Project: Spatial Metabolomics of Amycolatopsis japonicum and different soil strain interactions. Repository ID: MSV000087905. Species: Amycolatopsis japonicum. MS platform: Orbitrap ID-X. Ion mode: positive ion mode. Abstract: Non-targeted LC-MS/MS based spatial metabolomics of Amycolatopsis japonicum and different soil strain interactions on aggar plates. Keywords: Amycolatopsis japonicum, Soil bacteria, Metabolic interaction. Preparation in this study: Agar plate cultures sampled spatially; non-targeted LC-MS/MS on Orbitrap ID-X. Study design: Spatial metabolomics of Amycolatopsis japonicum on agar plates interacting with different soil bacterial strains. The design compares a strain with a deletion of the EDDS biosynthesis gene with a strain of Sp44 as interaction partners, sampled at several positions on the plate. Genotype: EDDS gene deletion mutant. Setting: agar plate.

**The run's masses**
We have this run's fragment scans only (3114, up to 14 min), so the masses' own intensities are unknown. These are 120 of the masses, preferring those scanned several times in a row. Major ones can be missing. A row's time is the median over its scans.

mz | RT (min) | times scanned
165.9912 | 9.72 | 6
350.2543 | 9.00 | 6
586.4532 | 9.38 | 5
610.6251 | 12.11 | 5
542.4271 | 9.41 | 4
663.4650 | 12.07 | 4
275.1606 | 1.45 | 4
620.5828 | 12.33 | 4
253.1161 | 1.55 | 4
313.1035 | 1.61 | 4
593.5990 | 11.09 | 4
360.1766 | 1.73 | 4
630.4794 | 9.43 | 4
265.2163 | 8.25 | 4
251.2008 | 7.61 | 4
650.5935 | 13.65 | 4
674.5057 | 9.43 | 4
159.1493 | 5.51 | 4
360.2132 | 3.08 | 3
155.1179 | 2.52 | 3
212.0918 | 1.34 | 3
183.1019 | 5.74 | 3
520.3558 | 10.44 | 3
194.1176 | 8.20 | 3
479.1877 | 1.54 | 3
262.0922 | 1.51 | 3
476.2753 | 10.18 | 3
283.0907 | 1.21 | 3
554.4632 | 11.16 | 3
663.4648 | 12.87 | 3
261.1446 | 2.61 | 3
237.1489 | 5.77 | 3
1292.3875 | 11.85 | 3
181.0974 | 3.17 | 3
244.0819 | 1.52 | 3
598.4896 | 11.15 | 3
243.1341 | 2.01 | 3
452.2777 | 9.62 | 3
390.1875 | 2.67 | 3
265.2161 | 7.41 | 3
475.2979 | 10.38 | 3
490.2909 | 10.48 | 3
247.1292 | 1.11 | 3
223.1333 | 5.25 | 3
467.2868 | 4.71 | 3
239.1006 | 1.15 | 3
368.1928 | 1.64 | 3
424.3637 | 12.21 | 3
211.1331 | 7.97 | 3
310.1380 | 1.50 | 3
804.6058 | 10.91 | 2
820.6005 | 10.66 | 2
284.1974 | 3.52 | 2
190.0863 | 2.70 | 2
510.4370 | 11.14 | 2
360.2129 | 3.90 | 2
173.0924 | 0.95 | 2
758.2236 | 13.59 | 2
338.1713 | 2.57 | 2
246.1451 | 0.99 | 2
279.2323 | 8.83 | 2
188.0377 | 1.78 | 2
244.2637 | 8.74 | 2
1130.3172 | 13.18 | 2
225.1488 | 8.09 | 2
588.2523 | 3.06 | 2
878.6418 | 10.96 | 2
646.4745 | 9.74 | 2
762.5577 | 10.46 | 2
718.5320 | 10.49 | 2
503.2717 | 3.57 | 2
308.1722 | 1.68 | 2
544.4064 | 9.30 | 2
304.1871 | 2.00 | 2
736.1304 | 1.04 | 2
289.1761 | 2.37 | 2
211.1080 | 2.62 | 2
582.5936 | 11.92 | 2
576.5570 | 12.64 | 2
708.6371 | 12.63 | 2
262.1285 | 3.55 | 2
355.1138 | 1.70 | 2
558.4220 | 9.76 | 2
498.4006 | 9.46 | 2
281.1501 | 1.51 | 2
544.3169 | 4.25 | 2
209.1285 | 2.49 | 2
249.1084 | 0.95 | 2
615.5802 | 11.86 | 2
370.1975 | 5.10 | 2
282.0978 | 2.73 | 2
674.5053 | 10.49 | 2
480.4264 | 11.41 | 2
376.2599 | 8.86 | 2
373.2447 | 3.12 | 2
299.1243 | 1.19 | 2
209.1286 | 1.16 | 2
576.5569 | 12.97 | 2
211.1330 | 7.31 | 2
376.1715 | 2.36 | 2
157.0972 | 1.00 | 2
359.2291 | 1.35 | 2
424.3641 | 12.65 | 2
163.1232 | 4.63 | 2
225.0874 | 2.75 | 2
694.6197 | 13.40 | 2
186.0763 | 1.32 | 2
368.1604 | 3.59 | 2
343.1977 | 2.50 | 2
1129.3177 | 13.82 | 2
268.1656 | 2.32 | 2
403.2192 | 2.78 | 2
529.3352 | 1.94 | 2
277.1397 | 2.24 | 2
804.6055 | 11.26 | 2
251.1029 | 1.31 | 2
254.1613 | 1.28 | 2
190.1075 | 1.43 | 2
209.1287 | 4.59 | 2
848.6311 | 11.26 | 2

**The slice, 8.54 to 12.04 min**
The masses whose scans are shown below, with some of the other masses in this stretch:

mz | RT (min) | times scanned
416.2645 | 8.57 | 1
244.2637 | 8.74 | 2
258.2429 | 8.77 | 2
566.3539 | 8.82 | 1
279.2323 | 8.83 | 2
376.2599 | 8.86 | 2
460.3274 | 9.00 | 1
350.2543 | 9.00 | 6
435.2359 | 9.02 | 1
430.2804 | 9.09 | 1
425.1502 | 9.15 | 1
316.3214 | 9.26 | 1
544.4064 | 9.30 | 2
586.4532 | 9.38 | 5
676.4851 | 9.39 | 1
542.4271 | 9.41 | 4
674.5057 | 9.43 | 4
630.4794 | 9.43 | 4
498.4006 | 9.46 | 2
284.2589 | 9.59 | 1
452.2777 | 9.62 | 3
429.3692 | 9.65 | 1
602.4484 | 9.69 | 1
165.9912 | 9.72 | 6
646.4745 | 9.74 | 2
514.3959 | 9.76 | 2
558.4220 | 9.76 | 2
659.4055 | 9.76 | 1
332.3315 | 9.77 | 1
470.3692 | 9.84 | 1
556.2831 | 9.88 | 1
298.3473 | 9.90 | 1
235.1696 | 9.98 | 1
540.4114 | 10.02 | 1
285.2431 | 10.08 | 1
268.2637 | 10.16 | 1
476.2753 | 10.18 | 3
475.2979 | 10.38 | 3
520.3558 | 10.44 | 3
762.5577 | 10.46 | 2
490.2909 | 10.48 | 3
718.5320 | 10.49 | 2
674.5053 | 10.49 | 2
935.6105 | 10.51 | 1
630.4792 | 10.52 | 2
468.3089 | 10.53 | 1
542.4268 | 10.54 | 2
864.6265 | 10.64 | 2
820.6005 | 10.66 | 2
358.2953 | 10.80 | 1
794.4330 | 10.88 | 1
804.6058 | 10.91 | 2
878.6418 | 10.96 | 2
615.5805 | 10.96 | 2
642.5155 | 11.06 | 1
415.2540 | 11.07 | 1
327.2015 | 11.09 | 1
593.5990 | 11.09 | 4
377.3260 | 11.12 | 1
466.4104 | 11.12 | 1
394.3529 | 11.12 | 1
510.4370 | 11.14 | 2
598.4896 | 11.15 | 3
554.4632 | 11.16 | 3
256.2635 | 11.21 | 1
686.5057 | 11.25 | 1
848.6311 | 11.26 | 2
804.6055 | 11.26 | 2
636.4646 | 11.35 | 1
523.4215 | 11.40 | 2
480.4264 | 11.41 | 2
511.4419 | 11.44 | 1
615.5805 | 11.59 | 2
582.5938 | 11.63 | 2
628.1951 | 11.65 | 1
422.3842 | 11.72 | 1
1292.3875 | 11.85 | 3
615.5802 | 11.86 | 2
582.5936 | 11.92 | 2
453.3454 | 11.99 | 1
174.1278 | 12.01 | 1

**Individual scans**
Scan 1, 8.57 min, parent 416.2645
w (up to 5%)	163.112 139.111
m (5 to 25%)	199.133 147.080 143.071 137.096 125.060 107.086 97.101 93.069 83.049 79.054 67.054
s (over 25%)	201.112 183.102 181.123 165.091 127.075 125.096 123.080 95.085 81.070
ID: Level 2: 2-[5-[2-[2-[5-(2-oxopropyl)oxolan-2-yl]propanoyloxy]butyl]oxolan-2-yl]propanoic acid | C21H34O7 | [M+NH4]+ | CCC(CC1CCC(C(C)C(=O)O)O1)OC(=O)C(C)C1CCC(CC(C)=O)O1. (Carboxylic acids and derivatives).
Assigned peaks: 67.054 = C5H7+; 79.054 = C6H7+; 81.070 = C6H9+; 83.049 = C5H7O+; 93.069 = C7H9+; 95.085 = C7H11+; 97.101 = C7H13+; 107.086 = C8H11+; 123.080 = C8H11O+; 125.060 = C7H9O2+; 125.096 = C8H13O+; 127.075 = C7H11O2+ (*C1CCC(CC(C)=O)O1); 137.096 = C9H13O+; 139.111 = C9H15O+; 143.071 = C7H11O3+ (*C1CCC(C(C)C(=O)O)O1); 147.080 = C10H11O+; 163.112 = C11H15O+; 165.091 = C10H13O2+; 181.123 = C11H17O2+; 183.102 = C10H15O3+ (*C(=O)C(C)C1CCC(CC(C)=O)O1); 199.133 = C11H19O3+ (*C(CC)CC1CCC(C(C)C(=O)O)O1); 201.112 = C10H17O4+ (*OC(=O)C(C)C1CCC(CC(C)=O)O1)

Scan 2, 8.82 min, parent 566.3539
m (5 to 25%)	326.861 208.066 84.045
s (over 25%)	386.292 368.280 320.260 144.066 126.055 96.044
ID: Ion C27H52NO11+, likely [M+H]+ of C27H51NO11; structure open. Class: Organooxygen compounds.
Assigned peaks: 84.045 = C4H6NO+; 96.044 = C5H6NO+; 126.055 = C6H8NO2+; 144.066 = C6H10NO3+; 368.280 = C21H38NO4+ loss of C6H14O7

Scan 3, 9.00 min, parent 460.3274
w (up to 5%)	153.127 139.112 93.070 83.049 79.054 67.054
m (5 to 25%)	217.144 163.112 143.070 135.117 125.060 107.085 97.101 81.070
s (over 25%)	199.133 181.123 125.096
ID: Level 3: related to the [M+NH4]+ ion of Bonactin, CCC(O)CC1CCC(C(C)C(=O)OC(C)CC2CCC(C(C)C(=O)O)O2)O1, with +C3H6 (+42.0470 Da). (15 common, 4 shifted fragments) That gives C24H42O7 ([M+NH4]+). The link is tentative.
Assigned peaks: 79.054 = C6H7+; 81.070 = C6H9+; 83.049 = C5H7O+; 93.070 = C7H9+; 97.101 = C7H13+; 107.085 = C8H11+; 125.060 = C7H9O2+; 125.096 = C8H13O+; 135.117 = C10H15+; 139.112 = C9H15O+; 143.070 = C7H11O3+; 153.127 = C10H17O+; 163.112 = C11H15O+; 181.123 = C11H17O2+; 199.133 = C11H19O3+; 217.144 = C11H21O4+

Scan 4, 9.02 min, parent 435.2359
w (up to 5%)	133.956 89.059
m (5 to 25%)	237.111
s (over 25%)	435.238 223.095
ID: Composition C22H36NaO7+; not identified further.
Assigned peaks: 89.059 = C4H9O2+; 223.095 = C10H16NaO4+; 435.238 = precursor

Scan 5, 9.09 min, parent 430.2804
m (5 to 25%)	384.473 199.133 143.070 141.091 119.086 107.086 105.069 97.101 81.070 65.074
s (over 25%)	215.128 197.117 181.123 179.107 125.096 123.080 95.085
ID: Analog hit: 2-[5-[2-[2-[5-(2-oxopropyl)oxolan-2-yl]propanoyloxy]butyl]oxolan-2-yl]propanoic acid | CCC(CC1CCC(C(C)C(=O)O)O1)OC(=O)C(C)C1CCC(CC(C)=O)O1 | [M+NH4]+ | delta +14.0157 | +CH2. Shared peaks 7, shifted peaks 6. That gives C22H36O7 ([M+NH4]+). Treat the relationship as a lead only.
Assigned peaks: 81.070 = C6H9+; 95.085 = C7H11+; 97.101 = C7H13+; 105.069 = C8H9+; 107.086 = C8H11+; 119.086 = C9H11+; 123.080 = C8H11O+; 125.096 = C8H13O+; 141.091 = C8H13O2+; 143.070 = C7H11O3+; 179.107 = C11H15O2+; 181.123 = C11H17O2+; 197.117 = C11H17O3+; 199.133 = C11H19O3+; 215.128 = C11H19O4+

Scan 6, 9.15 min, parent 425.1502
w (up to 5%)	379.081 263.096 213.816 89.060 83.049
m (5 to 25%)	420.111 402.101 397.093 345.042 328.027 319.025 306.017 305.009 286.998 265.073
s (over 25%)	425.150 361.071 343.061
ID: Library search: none. Formula: undetermined. Precursor loses C6H10O5 to 263.096. Low-mass fragments fit 89.060 C4H9O2+, 83.049 C5H7O+.

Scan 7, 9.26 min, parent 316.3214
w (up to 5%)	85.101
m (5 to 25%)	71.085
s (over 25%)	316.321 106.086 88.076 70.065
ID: Level 3: related to the [M+H]+ ion of 2,2'-(Tetradecylimino)diethanol, CCCCCCCCCCCCCCN(CCO)CCO, with +CH2 (+14.0157 Da). 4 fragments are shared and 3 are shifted. Likely C19H41NO2, observed as [M+H]+. Reads as one more CH2 (methylated form or homolog). The link is tentative.
Assigned peaks: 70.065 = C4H8N+; 71.085 = C5H11+; 85.101 = C6H13+; 88.076 = C4H10NO+; 106.086 = C4H12NO2+; 316.321 = precursor

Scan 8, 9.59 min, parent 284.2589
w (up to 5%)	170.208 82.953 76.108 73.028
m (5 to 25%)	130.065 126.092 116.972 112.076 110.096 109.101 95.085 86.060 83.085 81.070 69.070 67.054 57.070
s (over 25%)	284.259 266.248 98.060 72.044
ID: Composition C17H34NO2+; not identified further.
Assigned peaks: 57.070 = C4H9+; 67.054 = C5H7+; 69.070 = C5H9+; 72.044 = C3H6NO+; 73.028 = C3H5O2+; 81.070 = C6H9+; 83.085 = C6H11+; 86.060 = C4H8NO+ loss of C13H26O; 95.085 = C7H11+ loss of C10H23NO2; 98.060 = C5H8NO+ loss of C12H26O; 109.101 = C8H13+ loss of C9H21NO2; 110.096 = C7H12N+ loss of C10H22O2; 112.076 = C6H10NO+ loss of C11H24O; 126.092 = C7H12NO+ loss of C10H22O; 266.248 = C17H32NO+ loss of H2O; 284.259 = precursor

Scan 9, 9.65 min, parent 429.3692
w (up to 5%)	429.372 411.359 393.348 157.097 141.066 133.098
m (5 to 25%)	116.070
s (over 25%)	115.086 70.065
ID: Ion C24H49N2O4+, likely [M+H]+ of C24H48N2O4; structure open. Class: Carboxylic acids and derivatives.
Structure candidates for C24H48N2O4 [M+H]+, most likely first: CCCCCCCCCCCCCCCCC(O)CC(=O)NC(CCCN)C(=O)O (in silico) 21%; other 79%
Assigned peaks: 70.065 = C4H8N+; 115.086 = C5H11N2O+; 116.070 = C5H10NO2+; 411.359 = C24H47N2O3+ loss of H2O; 429.372 = precursor

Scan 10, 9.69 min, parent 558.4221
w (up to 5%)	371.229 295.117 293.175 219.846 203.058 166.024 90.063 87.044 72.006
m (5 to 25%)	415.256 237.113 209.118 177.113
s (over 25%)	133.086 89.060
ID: Ion C27H60NO10+, likely [M+NH4]+ of C27H56O10; structure open. Class: Organooxygen compounds.
Structure candidates for C27H56O10 [M+NH4]+, most likely first: CCCCCCCCCOCCOCCOCCOCCOCCOCCOCCOCCOCCO 15%; CCCCCCCC(C)OCCOCCOCCOCCOCCOCCOCCOCCOCCO (in silico) 6%; other 79%
Assigned peaks: 87.044 = C4H7O2+; 89.060 = C4H9O2+; 133.086 = C6H13O3+; 177.113 = C8H17O4+; 209.118 = C12H17O3+; 237.113 = C13H17O4+; 293.175 = C17H25O4+

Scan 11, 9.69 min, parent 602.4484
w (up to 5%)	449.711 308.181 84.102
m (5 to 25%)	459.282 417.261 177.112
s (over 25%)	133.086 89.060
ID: Ion C29H64NO11+, likely [M+NH4]+ of C29H60O11; structure open. Class: Organooxygen compounds.
Structure candidates for C29H60O11 [M+NH4]+, most likely first: CCCCCCCCCOCCOCCOCCOCCOCCOCCOCCOCCOCCOCCO 18%; CCCCCCCC(C)OCCOCCOCCOCCOCCOCCOCCOCCOCCOCCO (in silico) 3%; other 79%
Assigned peaks: 89.060 = C4H9O2+; 133.086 = C6H13O3+; 177.112 = C8H17O4+

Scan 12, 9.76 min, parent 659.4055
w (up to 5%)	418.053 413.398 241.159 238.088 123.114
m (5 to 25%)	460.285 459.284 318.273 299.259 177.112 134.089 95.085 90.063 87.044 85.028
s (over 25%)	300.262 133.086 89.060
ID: Best ion formula, uncertain: C30H60NO14+.

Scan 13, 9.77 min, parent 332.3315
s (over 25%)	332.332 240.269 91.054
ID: Composition C23H42N+; not identified further.
Assigned peaks: 91.054 = C7H7+; 240.269 = C16H34N+ loss of C7H8; 332.332 = precursor

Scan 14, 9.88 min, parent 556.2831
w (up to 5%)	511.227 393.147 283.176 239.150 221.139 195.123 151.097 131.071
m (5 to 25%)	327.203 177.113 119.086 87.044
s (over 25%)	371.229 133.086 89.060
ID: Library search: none. Formula: undetermined. Low-mass fragments fit 133.086 C6H13O3+, 119.086 C9H11+, 89.060 C4H9O2+, 87.044 C4H7O2+.

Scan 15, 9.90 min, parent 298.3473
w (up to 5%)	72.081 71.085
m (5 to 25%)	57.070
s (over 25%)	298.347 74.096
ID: Composition C20H44N+; not identified further. Class: Organonitrogen compounds.
Assigned peaks: 57.070 = C4H9+; 71.085 = C5H11+; 72.081 = C4H10N+; 74.096 = C4H12N+; 298.347 = precursor

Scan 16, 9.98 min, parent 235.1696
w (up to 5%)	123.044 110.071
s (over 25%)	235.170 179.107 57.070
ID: Composition C15H23O2+; not identified further.
Assigned peaks: 57.070 = C4H9+ loss of C11H14O2; 123.044 = C7H7O2+ loss of C8H16; 179.107 = C11H15O2+ loss of C4H8; 235.170 = precursor

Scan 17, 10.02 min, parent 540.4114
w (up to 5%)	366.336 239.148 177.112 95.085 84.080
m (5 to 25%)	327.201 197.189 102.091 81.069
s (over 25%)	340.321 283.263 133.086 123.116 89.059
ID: Ion C27H58NO9+, likely [M+NH4]+ of C27H54O9; structure open. A better scan would help confirm this.
Structure candidates for C27H54O9 [M+NH4]+, most likely first: CCCCCCCCCCCCCOCCOCCOCCOCCOCCOCCOCC(=O)O 25%; CCCCCCCCCCCCCOC(=O)COCCOCCOCCOCCOCCOCCO (in silico) 3%; other 72%
Assigned peaks: 81.069 = C6H9+; 89.059 = C4H9O2+; 123.116 = C9H15+; 133.086 = C6H13O3+; 177.112 = C8H17O4+; 197.189 = C13H25O+; 283.263 = C18H35O2+; 327.201 = C14H31O8+

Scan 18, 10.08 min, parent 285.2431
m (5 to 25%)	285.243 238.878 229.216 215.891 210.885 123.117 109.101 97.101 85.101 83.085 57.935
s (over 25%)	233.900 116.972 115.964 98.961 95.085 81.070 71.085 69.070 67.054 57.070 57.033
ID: Composition C17H33O3+; not identified further.
Assigned peaks: 57.033 = C3H5O+; 57.070 = C4H9+; 67.054 = C5H7+; 69.070 = C5H9+; 71.085 = C5H11+; 81.070 = C6H9+; 83.085 = C6H11+; 85.101 = C6H13+; 95.085 = C7H11+ loss of C10H22O3; 97.101 = C7H13+ loss of C10H20O3; 109.101 = C8H13+ loss of C9H20O3; 123.117 = C9H15+ loss of C8H18O3; 229.216 = C14H29O2+ loss of C3H4O; 285.243 = precursor

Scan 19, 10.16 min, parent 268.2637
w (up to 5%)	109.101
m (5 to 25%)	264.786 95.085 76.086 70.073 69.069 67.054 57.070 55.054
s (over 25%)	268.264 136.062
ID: Best ion formula, uncertain: C17H34NO+.

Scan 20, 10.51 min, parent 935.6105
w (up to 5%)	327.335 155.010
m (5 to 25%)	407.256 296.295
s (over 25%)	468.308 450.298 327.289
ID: Composition C44H93N2O14P2+; not identified further.
Assigned peaks: 296.295 = C19H38NO+; 327.289 = C20H39O3+; 407.256 = C20H40O6P+; 450.298 = C22H45NO6P+; 468.308 = C22H47NO7P+

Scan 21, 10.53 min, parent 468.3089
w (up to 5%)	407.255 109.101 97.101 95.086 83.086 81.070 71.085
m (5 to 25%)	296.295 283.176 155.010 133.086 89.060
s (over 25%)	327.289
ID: Level 3: LPE 17:0 | C22H46NO7P | [M+H]+.
Assigned peaks: 89.060 = C4H9O2+; 95.086 = C7H11+; 133.086 = C6H13O3+; 155.010 = C3H8O5P+; 296.295 = C19H38NO+ loss of C3H9O6P; 327.289 = C20H39O3+ loss of C2H8NO4P

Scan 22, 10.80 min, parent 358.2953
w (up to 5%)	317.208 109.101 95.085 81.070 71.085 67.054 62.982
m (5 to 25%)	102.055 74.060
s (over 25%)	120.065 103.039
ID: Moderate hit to Thr-C16:0, C(CCCCCCCCCC)CCCCC(=O)NC(C(=O)O)C(C)O; C20H39NO4 as [M+H]+. The formula is firmer than the structure. The spectrum does not separate it from CCCCCCCCCCCCCCCC(=O)NC(CCO)C(=O)O.
Assigned peaks: 67.054 = C5H7+; 71.085 = C5H11+; 74.060 = C3H8NO+; 81.070 = C6H9+; 95.085 = C7H11+; 102.055 = C4H8NO2+; 109.101 = C8H13+; 120.065 = C4H10NO3+

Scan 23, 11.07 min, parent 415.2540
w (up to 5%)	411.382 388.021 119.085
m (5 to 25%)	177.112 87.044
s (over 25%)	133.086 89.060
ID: C18H38O10, seen as [M+H]+; assigned to Nonaethylene glycol, OCCOCCOCCOCCOCCOCCOCCOCCOCCO. Class: Organooxygen compounds.
Structure candidates for C18H38O10 [M+H]+, most likely first: Nonaethylene glycol, OCCOCCOCCOCCOCCOCCOCCOCCOCCO 92%; other 8%
Assigned peaks: 87.044 = C4H7O2+; 89.060 = C4H9O2+ (*CCOCCO); 133.086 = C6H13O3+ (*CCOCCOCCO); 177.112 = C8H17O4+ (*CCOCCOCCOCCO)

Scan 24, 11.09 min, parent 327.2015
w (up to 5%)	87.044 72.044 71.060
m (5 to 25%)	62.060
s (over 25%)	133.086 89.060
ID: heptaethylene glycol, OCCOCCOCCOCCOCCOCCOCCO or a close isomer (C14H30O8, [M+H]+). Class: Organooxygen compounds.
Structure candidates for C14H30O8 [M+H]+, most likely first: heptaethylene glycol, OCCOCCOCCOCCOCCOCCOCCO 40%; other 60%
Assigned peaks: 89.060 = C4H9O2+; 133.086 = C6H13O3+ loss of C8H18O5

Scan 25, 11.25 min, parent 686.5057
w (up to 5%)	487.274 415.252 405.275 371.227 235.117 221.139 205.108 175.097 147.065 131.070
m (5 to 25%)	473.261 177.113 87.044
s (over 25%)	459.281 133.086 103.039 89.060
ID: Ion C34H72NO12+, likely [M+NH4]+ of C34H68O12; structure open.
Structure candidates for C34H68O12 [M+NH4]+, most likely first: CCCCCCCCCCCCCC(=O)OCCOCCOCCOCCOCCOCCOCCOCCOCCOCCO 48%; CCCCCCCCCCCCCCOCCOCCOCCOCCOCCOCCOCCOCCOCCOCC(=O)O 3%; other 49%
Assigned peaks: 87.044 = C4H7O2+; 89.060 = C4H9O2+; 103.039 = C4H7O3+; 131.070 = C6H11O3+; 133.086 = C6H13O3+; 175.097 = C8H15O4+; 177.113 = C8H17O4+

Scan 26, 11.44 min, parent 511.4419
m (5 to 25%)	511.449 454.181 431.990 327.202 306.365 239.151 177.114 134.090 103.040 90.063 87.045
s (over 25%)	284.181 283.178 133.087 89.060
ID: Ion C27H60NO7+, likely [M+NH4]+ of C27H56O7; structure open. What was isolated is the M+1 isotope of that ion.

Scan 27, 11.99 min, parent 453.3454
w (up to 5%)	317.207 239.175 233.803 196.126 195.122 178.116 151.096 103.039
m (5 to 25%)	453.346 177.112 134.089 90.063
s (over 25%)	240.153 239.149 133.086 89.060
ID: Ion C27H46N2NaO2+, likely [M+Na]+ of C27H46N2O2; structure open. Class: Benzene and substituted derivatives. This ion alone may not settle the call.

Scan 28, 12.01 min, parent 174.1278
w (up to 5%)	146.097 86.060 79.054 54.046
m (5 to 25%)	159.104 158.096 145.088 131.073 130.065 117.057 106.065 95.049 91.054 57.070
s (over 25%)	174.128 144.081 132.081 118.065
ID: Level 2: 2,2,4-Trimethyl-1,2-dihydroquinoline | C12H15N | [M+H]+ | CC1=CC(C)(C)Nc2ccccc21 A positional isomer or stereoisomer could give the same spectrum. (Quinolines and derivatives).
Assigned peaks: 57.070 = C4H9+ loss of C8H7N; 79.054 = C6H7+ loss of C6H9N; 91.054 = C7H7+ loss of C5H9N; 106.065 = C7H8N+ loss of C5H8; 117.057 = C8H7N+•; 118.065 = C8H8N+ loss of C4H8; 130.065 = C9H8N+ loss of C3H8; 131.073 = C9H9N+•; 132.081 = C9H10N+ loss of C3H6; 144.081 = C10H10N+ loss of C2H6; 145.088 = C10H11N+•; 146.097 = C10H12N+ loss of C2H4; 158.096 = C11H12N+ loss of CH4; 159.104 = C11H13N+•; 174.128 = precursor

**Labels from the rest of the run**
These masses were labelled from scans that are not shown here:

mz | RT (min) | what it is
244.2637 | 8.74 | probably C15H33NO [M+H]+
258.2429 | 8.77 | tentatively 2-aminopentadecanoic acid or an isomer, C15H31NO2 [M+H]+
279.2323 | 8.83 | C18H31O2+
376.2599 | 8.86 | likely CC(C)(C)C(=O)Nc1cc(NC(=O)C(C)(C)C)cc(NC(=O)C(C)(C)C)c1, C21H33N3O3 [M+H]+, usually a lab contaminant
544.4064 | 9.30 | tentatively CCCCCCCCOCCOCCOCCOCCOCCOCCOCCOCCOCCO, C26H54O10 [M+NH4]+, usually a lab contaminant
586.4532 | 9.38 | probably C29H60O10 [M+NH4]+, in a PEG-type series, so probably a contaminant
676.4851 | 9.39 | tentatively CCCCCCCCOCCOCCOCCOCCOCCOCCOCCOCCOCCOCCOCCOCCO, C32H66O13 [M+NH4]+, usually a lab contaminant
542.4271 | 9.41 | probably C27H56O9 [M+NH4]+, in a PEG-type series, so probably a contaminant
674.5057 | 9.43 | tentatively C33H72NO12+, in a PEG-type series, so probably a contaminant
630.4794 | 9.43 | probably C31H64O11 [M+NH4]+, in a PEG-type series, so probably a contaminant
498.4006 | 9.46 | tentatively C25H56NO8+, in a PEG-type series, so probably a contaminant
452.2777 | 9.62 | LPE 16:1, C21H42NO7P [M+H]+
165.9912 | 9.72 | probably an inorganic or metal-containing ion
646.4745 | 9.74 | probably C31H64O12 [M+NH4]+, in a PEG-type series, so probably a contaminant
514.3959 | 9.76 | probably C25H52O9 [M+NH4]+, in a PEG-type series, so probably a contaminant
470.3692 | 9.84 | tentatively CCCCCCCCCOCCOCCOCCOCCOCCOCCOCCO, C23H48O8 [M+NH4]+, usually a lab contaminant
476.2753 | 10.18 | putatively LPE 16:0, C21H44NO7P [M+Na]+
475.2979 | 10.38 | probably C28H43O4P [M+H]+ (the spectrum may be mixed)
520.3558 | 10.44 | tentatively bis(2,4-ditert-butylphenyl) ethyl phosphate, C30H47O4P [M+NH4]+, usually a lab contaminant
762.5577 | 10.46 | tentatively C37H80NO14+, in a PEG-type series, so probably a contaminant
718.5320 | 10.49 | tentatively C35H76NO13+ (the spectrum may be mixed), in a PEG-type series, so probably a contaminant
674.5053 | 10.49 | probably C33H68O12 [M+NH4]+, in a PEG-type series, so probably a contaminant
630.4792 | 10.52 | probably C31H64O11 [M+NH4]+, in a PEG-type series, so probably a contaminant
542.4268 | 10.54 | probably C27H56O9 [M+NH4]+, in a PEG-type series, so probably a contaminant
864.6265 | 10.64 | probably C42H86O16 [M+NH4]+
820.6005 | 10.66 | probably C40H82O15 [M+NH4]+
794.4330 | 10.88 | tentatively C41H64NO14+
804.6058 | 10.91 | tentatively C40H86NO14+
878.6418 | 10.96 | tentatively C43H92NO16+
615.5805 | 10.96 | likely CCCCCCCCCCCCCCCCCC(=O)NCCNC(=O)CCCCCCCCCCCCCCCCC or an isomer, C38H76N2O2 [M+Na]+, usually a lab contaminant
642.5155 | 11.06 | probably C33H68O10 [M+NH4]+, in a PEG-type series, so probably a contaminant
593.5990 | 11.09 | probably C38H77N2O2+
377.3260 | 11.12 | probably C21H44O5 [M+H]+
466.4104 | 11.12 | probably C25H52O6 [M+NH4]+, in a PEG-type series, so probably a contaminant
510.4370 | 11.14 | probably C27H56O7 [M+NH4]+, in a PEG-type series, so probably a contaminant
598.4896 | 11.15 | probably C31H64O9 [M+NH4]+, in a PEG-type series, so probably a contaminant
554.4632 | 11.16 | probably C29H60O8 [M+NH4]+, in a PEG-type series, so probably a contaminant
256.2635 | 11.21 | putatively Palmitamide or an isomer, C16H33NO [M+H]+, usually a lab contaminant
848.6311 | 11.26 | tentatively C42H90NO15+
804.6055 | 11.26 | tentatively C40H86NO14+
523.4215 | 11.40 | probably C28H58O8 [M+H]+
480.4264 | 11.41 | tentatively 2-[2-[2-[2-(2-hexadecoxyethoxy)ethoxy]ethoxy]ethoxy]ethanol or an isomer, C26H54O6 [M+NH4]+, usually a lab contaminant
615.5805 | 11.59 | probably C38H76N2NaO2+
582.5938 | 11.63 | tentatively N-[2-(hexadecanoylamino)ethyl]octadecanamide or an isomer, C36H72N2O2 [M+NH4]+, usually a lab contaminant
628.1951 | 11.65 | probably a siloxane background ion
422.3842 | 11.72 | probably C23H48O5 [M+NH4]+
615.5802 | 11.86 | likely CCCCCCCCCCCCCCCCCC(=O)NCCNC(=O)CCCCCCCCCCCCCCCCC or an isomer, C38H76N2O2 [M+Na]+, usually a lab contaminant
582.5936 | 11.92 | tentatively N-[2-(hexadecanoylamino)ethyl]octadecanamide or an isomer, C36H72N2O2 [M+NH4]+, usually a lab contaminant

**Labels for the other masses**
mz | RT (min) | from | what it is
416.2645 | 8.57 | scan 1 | putatively 2-[5-[2-[2-[5-(2-oxopropyl)oxolan-2-yl]propanoyloxy]butyl]oxolan-2-yl]propanoic acid, C21H34O7 [M+NH4]+
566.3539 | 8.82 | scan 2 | probably C27H51NO11 [M+H]+
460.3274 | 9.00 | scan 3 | probably C24H42O7 [M+NH4]+
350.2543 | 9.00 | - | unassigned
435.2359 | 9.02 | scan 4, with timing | probably [M+Na]+ of the molecule that gives 430.2804 (C22H36O7)
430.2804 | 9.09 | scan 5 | probably C22H36O7 [M+NH4]+
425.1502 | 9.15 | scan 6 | unassigned
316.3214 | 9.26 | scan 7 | probably C19H41NO2 [M+H]+
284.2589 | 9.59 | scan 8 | C17H34NO2+
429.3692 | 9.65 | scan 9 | probably C24H48N2O4 [M+H]+
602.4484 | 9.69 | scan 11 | probably C29H60O11 [M+NH4]+, in a PEG-type series, so probably a contaminant
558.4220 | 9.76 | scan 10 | probably C27H56O10 [M+NH4]+, in a PEG-type series, so probably a contaminant
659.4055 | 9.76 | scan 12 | perhaps an isotope peak of C30H60NO14+
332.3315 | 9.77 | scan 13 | C23H42N+
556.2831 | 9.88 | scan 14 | unassigned
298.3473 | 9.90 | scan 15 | C20H44N+
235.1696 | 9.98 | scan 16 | C15H23O2+
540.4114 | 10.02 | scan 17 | probably C27H54O9 [M+NH4]+
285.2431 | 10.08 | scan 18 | C17H33O3+
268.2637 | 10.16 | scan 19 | tentatively C17H34NO+
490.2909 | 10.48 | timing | probably [M+Na]+ of the molecule that gives 468.3089 (LPE 17:0)
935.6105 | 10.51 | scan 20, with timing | probably [2M+H]+ of the molecule that gives 468.3089 (LPE 17:0)
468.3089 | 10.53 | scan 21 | LPE 17:0, C22H46NO7P [M+H]+
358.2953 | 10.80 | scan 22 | tentatively Thr-C16:0 or an isomer, C20H39NO4 [M+H]+
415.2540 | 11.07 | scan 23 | Nonaethylene glycol, C18H38O10 [M+H]+, usually a lab contaminant
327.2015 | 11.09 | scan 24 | heptaethylene glycol or an isomer, C14H30O8 [M+H]+, usually a lab contaminant
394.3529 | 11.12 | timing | probably [M+NH4]+ of the molecule that gives 377.3260 (C21H44O5)
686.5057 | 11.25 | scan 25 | probably C34H68O12 [M+NH4]+
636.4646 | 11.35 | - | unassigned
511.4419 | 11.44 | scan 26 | perhaps an isotope peak of C27H60NO7+
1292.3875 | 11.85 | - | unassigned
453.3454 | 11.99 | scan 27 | probably C27H46N2O2 [M+Na]+
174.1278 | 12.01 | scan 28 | putatively 2,2,4-Trimethyl-1,2-dihydroquinoline, C12H15N [M+H]+, usually a lab contaminant

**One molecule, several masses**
- At 9.09 min, 2 masses probably come from one molecule, C22H36O7: 430.2804 [M+NH4]+ and 435.2359 [M+Na]+.
- At 10.53 min, 3 masses probably come from one molecule, LPE 17:0 (C22H46NO7P): 468.3089 [M+H]+, 490.2909 [M+Na]+ and 935.6105 [2M+H]+.
- At 11.12 min, 2 masses probably come from one molecule, C21H44O5: 377.3260 [M+H]+ and 394.3529 [M+NH4]+.